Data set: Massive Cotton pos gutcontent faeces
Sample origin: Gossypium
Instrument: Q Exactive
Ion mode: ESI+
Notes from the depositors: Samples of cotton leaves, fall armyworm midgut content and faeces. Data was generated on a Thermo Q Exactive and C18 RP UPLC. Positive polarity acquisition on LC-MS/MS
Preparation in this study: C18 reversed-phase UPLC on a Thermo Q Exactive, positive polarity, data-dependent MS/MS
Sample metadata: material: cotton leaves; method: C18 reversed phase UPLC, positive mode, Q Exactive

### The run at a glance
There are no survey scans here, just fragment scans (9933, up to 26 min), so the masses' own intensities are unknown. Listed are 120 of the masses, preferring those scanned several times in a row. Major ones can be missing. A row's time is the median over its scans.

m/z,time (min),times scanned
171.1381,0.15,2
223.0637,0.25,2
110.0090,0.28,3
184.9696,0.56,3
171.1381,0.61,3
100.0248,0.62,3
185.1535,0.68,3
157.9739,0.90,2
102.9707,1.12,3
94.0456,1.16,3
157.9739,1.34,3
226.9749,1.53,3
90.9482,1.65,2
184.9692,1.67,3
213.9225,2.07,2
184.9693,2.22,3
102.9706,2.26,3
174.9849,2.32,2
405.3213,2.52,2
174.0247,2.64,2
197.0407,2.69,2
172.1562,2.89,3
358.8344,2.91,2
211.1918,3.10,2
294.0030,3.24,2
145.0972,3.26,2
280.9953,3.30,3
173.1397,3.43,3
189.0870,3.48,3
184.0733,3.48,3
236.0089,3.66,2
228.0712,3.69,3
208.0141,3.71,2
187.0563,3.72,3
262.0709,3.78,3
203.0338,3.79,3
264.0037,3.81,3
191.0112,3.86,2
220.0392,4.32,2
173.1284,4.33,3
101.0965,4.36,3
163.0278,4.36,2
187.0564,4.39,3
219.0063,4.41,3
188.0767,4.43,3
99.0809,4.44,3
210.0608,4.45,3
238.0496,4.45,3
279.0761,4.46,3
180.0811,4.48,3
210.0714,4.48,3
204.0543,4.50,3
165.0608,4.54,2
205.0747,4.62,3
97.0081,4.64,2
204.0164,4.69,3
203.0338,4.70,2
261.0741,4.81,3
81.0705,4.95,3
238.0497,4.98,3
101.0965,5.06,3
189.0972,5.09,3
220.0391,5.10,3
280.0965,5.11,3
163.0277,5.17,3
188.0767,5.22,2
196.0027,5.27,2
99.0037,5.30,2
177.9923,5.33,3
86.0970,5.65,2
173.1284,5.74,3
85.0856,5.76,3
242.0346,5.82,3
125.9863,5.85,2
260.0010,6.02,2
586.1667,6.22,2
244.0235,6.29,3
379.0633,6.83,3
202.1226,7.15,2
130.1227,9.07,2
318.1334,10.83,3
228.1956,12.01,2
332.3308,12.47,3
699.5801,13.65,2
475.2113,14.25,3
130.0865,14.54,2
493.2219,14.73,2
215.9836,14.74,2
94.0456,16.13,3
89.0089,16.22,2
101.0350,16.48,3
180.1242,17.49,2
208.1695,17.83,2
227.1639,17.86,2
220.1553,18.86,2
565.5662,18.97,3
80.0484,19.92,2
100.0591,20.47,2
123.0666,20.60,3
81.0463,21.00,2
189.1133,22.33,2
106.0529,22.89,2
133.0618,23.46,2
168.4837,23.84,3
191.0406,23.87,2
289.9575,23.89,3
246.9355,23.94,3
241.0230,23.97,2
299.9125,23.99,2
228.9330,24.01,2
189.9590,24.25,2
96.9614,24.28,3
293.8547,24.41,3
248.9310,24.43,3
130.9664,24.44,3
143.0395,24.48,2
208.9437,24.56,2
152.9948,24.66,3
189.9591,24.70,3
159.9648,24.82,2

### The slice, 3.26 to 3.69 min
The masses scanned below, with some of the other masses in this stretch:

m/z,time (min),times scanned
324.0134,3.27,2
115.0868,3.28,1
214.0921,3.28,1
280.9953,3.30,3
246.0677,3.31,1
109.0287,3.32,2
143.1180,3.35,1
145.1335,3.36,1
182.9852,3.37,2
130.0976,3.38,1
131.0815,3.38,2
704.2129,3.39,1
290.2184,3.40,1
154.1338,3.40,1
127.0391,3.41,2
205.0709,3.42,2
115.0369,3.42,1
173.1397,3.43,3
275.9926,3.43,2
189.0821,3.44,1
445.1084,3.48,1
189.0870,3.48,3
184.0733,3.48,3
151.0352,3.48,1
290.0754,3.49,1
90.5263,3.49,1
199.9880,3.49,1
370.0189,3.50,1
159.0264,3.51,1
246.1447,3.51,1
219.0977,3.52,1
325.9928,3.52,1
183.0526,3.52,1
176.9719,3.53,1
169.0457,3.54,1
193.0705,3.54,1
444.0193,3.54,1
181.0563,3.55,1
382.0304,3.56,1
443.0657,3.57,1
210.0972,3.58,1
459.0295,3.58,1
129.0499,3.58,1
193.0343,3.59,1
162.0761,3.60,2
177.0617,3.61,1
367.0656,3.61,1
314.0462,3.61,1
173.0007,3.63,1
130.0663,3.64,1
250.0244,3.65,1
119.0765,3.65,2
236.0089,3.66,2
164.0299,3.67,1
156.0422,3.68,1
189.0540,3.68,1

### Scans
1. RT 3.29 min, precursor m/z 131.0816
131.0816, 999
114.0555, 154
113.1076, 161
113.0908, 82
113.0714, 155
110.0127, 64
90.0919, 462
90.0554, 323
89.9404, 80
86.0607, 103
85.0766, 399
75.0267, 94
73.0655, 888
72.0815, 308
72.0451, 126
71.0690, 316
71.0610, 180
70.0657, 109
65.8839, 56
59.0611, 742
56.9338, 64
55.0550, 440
The ion is C5H11N2O2+. (p = 1.00).
Fragment ions: 131.0816: precursor; 114.0555: C5H8NO2+; 113.0714: C5H9N2O+; 90.0554: C3H8NO2+; 86.0607: C4H8NO+; 85.0766: C4H9N2+; 73.0655: C4H9O+; 72.0815: C4H10N+; 72.0451: C3H6NO+; 71.0610: C3H7N2+; 70.0657: C4H8N+; 59.0611: C2H7N2+; 55.0550: C4H7+

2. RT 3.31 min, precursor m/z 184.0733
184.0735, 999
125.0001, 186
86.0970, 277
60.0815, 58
The ion is C5H15NO4P+. (p = 1.00).
Fragment ions: 184.0735: precursor; 125.0001: C2H6O4P+; 86.0970: C5H12N+; 60.0815: C3H10N+

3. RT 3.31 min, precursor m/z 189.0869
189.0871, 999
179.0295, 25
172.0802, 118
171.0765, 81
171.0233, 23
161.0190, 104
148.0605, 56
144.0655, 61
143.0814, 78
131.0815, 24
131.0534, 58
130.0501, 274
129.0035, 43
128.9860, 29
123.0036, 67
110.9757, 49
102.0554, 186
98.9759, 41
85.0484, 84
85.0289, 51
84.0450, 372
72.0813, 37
Ion C7H13N2O4+, likely [M+H]+ of C7H12N2O4; structure open. (p = 0.92). Class: Carboxylic acids and derivatives.
Possible structures for C7H12N2O4 [M+H]+ (probability): 2-(1-aminoethylideneamino)pentanedioic acid, CC(N)=NC(CCC(=O)O)C(=O)O (44%); 2-(ethyldiazenyl)pentanedioic acid, CCN=NC(CCC(=O)O)C(=O)O (6%); 2-(methyliminomethylamino)pentanedioic acid, CN=CNC(CCC(=O)O)C(=O)O (5%); none of these (45%)
Fragment ions: 189.0871: precursor; 171.0765: C7H11N2O3+; 148.0605: C5H10NO4+; 144.0655: C6H10NO3+; 143.0814: C6H11N2O2+; 131.0815: C5H11N2O2+; 130.0501: C5H8NO3+; 102.0554: C4H8NO2+; 85.0289: C4H5O2+; 84.0450: C4H6NO+; 72.0813: C4H10N+

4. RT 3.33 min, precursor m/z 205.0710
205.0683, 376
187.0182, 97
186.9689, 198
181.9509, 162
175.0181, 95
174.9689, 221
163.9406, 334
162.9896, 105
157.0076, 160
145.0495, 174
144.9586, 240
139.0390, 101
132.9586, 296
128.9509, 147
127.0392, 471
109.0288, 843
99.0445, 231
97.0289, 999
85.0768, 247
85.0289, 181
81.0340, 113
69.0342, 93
Best ion formula, uncertain: C8H13O6+. (p = 0.83).
Possible structures for C8H12O6 [M+H]+ (probability): CC(=O)OC1C(O)C2COC(O2)C1O (6%); CC(=O)OCC1OC2OC2C(O)C1O (6%); none of these (88%)
Fragment ions: 145.0495: C6H9O4+; 139.0390: C7H7O3+; 127.0392: C6H7O3+; 109.0288: C6H5O2+; 99.0445: C5H7O2+; 97.0289: C5H5O2+; 85.0289: C4H5O2+; 81.0340: C5H5O+; 69.0342: C4H5O+

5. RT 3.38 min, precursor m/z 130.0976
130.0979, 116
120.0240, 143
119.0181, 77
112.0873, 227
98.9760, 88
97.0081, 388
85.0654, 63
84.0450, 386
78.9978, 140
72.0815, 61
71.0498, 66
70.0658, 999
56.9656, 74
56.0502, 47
The ion is C5H12N3O+. (p = 0.97).
Fragment ions: 130.0979: precursor; 112.0873: C5H10N3+; 84.0450: C4H6NO+; 72.0815: C4H10N+; 71.0498: C4H7O+; 70.0658: C4H8N+; 56.0502: C3H6N+

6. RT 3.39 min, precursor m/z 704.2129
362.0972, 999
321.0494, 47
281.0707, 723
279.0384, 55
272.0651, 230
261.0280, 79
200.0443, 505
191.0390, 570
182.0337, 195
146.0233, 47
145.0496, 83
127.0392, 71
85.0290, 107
Fragments with one fitting formula: 127.0392 C6H7O3+, 85.0290 C4H5O2+. Formula: undetermined. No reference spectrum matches.

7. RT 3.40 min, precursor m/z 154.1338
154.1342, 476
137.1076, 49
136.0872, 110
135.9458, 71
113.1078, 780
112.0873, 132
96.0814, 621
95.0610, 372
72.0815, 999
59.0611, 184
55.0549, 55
The ion is C8H16N3+. (p = 1.00).
Fragment ions: 154.1342: precursor; 137.1076: C8H13N2+; 113.1078: C6H13N2+; 112.0873: C5H10N3+; 96.0814: C6H10N+; 95.0610: C5H7N2+; 72.0815: C4H10N+; 59.0611: C2H7N2+; 55.0549: C4H7+

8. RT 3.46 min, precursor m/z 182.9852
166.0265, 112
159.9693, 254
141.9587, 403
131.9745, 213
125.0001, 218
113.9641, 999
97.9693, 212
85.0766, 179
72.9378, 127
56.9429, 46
Likely inorganic or metal-containing ion. (p = 0.80)

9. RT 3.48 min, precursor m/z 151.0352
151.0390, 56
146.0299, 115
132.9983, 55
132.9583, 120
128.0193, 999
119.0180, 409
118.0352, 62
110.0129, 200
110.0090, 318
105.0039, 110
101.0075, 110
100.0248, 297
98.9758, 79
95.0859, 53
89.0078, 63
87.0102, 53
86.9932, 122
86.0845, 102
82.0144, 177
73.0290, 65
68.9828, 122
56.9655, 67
Likely magnesium adduct ion: MgC5H7N2O2+. This scan alone may not settle the call. (p = 0.77)

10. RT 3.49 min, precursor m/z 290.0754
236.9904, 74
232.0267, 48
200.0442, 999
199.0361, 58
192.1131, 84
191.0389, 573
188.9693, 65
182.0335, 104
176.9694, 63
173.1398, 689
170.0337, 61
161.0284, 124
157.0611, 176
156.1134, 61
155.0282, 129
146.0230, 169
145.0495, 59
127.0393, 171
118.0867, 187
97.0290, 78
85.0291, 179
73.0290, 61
Fragments with one fitting formula: 157.0611 C6H9N2O3+, 127.0393 C6H7O3+, 97.0290 C5H5O2+, 85.0291 C4H5O2+, 73.0290 C3H5O2+. Formula: undetermined. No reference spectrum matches.

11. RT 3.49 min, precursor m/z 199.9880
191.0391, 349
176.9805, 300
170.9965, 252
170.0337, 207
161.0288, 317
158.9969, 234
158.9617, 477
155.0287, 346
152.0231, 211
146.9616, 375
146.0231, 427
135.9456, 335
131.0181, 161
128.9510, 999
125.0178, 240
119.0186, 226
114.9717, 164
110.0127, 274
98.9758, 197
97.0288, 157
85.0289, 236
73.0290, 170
Likely inorganic or metal-containing ion. This scan alone may not settle the call. (p = 0.78)

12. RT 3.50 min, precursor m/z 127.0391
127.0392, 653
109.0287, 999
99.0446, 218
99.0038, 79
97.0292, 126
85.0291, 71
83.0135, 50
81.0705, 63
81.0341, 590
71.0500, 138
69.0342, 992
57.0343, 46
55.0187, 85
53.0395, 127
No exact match. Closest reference: Monomethyl glutaric acid, COC(=O)CCCC(=O)O ([M+H-H2O]+ 129.0546), shifted by -2.0157 (-H2). Ion formula C6H7O3+. The link is tentative.
Fragment ions: 127.0392: precursor; 109.0287: C6H5O2+; 99.0446: C5H7O2+; 97.0292: C5H5O2+; 85.0291: C4H5O2+; 83.0135: C4H3O2+; 81.0341: C5H5O+; 71.0500: C4H7O+; 69.0342: C4H5O+; 57.0343: C3H5O+; 55.0187: C3H3O+; 53.0395: C4H5+

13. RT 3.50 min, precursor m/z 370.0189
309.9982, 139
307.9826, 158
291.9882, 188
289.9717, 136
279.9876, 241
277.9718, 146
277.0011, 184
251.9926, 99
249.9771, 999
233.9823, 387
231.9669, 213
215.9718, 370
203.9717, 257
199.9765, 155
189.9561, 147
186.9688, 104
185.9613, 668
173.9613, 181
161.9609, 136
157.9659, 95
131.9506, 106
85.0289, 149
Likely inorganic or metal-containing ion. (p = 0.80)

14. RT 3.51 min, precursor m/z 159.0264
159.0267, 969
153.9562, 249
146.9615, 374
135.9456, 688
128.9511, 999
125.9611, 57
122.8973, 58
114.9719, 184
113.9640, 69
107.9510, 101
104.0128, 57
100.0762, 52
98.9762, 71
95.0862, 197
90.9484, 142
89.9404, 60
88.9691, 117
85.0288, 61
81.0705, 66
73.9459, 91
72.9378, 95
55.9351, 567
Likely inorganic or metal-containing ion. (p = 0.80)

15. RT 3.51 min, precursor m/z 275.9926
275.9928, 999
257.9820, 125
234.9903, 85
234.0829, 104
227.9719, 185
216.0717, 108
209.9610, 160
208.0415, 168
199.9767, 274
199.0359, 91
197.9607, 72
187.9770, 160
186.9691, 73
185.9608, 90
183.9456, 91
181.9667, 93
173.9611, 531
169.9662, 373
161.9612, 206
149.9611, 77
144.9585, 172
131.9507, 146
Likely inorganic or metal-containing ion. (p = 0.80)

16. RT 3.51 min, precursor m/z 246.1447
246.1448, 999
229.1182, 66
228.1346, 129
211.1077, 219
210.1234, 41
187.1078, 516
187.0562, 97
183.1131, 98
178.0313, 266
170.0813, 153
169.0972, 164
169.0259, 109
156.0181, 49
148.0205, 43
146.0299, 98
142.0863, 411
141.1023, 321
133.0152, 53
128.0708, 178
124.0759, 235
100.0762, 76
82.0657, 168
Ion C10H20N3O4+, likely [M+H]+ of C10H19N3O4; structure open. (p = 0.75). Class: Carboxylic acids and derivatives.
Fragment ions: 246.1448: precursor; 229.1182: C10H17N2O4+; 228.1346: C10H18N3O3+; 211.1077: C10H15N2O3+; 187.1078: C8H15N2O3+; 183.1131: C9H15N2O2+; 170.0813: C8H12NO3+; 169.0972: C8H13N2O2+; 142.0863: C7H12NO2+; 141.1023: C7H13N2O+; 128.0708: C6H10NO2+; 124.0759: C7H10NO+; 100.0762: C5H10NO+; 82.0657: C5H8N+

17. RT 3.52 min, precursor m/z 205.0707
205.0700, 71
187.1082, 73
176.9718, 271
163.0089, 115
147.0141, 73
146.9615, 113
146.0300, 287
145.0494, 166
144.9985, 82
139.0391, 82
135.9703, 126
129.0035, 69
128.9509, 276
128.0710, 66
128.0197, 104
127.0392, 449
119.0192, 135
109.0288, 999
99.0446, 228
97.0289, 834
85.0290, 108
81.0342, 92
The ion is C8H13O6+. (p = 1.00).
Possible structures for C8H12O6 [M+H]+ (probability): CC(=O)OCC1OC2OC2C(O)C1O (5%); CC(=O)OC1C(O)C2COC(O2)C1O (4%); CC(=O)OCC1(O)OC(CO)C2OC21 (3%); none of these (88%)
Fragment ions: 205.0700: precursor; 145.0494: C6H9O4+; 139.0391: C7H7O3+; 127.0392: C6H7O3+; 109.0288: C6H5O2+; 99.0446: C5H7O2+; 97.0289: C5H5O2+; 85.0290: C4H5O2+; 81.0342: C5H5O+

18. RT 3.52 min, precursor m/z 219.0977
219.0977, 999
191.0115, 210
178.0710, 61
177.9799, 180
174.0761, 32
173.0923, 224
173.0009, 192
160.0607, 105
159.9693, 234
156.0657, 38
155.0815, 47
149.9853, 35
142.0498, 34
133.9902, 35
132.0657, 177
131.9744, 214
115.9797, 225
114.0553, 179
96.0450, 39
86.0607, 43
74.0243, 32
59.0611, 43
Ion C8H15N2O5+, likely [M+H]+ of C8H14N2O5; structure open.

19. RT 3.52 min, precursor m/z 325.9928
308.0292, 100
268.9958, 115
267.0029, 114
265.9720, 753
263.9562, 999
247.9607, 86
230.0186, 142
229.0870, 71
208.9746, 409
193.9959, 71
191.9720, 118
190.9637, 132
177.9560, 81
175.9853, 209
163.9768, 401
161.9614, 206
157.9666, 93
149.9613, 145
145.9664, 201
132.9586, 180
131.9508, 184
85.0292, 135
Likely inorganic or metal-containing ion. (p = 0.65)

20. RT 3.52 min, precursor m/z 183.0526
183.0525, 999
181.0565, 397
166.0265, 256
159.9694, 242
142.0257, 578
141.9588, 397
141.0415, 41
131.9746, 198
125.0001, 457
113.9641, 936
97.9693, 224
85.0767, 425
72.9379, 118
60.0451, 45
Mass differences fit NH3 to 166.0265, H3PO4 to 85.0767. Fragments with one fitting formula: 85.0767 C4H9N2+. Formula: undetermined. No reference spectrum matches.

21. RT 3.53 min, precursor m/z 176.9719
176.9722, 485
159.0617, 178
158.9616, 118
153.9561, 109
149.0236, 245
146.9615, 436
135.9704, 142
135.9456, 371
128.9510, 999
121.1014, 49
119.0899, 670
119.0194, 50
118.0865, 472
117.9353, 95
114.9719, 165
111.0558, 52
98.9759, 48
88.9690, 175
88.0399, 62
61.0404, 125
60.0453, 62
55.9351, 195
Likely inorganic or metal-containing ion. (p = 0.80)

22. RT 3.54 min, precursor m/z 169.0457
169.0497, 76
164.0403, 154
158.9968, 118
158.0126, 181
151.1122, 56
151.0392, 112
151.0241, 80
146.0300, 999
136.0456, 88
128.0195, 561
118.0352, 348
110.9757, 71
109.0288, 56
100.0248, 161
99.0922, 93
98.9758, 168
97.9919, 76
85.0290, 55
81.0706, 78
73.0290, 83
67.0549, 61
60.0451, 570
Likely magnesium adduct ion: MgC5H9N2O3+. (p = 0.85)

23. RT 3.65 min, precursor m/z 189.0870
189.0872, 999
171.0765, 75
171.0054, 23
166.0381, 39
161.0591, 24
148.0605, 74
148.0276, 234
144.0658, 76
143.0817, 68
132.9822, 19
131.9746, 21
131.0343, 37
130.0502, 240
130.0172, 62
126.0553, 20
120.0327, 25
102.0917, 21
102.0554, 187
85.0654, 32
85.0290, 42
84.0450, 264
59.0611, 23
Ion C7H13N2O4+, likely [M+H]+ of C7H12N2O4; structure open. (p = 0.92). Class: Carboxylic acids and derivatives.
Possible structures for C7H12N2O4 [M+H]+ (probability): 2-(1-aminoethylideneamino)pentanedioic acid, CC(N)=NC(CCC(=O)O)C(=O)O (44%); 2-(ethyldiazenyl)pentanedioic acid, CCN=NC(CCC(=O)O)C(=O)O (6%); 2-(methyliminomethylamino)pentanedioic acid, CN=CNC(CCC(=O)O)C(=O)O (5%); none of these (45%)
Fragment ions: 189.0872: precursor; 171.0765: C7H11N2O3+; 148.0605: C5H10NO4+; 144.0658: C6H10NO3+; 143.0817: C6H11N2O2+; 131.0343: C5H7O4+; 130.0502: C5H8NO3+; 126.0553: C6H8NO2+; 102.0917: C5H12NO+; 102.0554: C4H8NO2+; 85.0654: C5H9O+; 85.0290: C4H5O2+; 84.0450: C4H6NO+; 59.0611: C2H7N2+

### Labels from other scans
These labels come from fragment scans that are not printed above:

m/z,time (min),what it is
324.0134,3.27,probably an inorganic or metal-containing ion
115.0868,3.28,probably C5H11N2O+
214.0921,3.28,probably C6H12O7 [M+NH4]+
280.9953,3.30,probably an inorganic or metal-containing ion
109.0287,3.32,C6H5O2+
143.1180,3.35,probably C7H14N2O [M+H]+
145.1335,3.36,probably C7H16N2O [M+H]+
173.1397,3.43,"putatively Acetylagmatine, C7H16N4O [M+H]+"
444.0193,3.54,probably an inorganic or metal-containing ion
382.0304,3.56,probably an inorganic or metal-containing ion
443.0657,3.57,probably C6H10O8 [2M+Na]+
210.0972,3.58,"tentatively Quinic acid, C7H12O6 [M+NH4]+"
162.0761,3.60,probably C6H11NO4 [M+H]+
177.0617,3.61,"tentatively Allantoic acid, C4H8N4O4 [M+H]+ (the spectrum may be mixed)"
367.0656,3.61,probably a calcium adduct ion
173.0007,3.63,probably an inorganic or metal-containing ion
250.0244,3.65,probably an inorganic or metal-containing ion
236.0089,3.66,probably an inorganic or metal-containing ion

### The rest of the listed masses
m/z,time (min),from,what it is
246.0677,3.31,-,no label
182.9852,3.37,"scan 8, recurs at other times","probably an inorganic or metal-containing ion (perhaps background, or a peak's tail)"
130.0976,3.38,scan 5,C5H12N3O+
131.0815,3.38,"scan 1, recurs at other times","C5H11N2O2+ (perhaps background, or a peak's tail)"
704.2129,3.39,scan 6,no label
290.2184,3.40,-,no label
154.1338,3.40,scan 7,C8H16N3+
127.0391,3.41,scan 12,C6H7O3+
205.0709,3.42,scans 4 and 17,tentatively C8H13O6+
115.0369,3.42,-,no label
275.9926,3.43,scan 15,probably an inorganic or metal-containing ion
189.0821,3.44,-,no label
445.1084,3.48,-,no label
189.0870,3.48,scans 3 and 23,probably C7H12N2O4 [M+H]+
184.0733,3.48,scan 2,C5H15NO4P+
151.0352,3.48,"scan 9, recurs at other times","probably a magnesium adduct ion (perhaps background, or a peak's tail)"
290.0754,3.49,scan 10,no label
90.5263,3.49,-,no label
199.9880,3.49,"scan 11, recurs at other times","probably an inorganic or metal-containing ion (perhaps background, or a peak's tail)"
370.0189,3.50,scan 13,probably an inorganic or metal-containing ion
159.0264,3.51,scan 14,probably an inorganic or metal-containing ion
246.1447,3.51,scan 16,probably C10H19N3O4 [M+H]+
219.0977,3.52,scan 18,probably C8H14N2O5 [M+H]+
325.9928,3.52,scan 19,probably an inorganic or metal-containing ion
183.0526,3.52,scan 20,no label
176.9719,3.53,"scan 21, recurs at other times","probably an inorganic or metal-containing ion (perhaps background, or a peak's tail)"
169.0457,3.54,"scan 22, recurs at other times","probably a magnesium adduct ion (perhaps background, or a peak's tail)"
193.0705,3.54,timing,probably [M+H]+ of the molecule that gives 210.0972 (tentatively Quinic acid)
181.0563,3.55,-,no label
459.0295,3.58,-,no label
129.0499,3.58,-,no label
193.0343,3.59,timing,probably [M+H-H2O]+ of the molecule that gives 443.0657 (C6H10O8)
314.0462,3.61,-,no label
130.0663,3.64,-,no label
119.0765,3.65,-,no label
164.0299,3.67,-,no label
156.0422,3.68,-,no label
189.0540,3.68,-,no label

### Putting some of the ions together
- At 3.57 min, 2 masses probably come from one molecule, C6H10O8: 443.0657 [2M+Na]+ and 193.0343 [M+H-H2O]+.
- At 3.58 min, 2 masses probably come from one molecule, tentatively Quinic acid (C7H12O6): 210.0972 [M+NH4]+ and 193.0705 [M+H]+.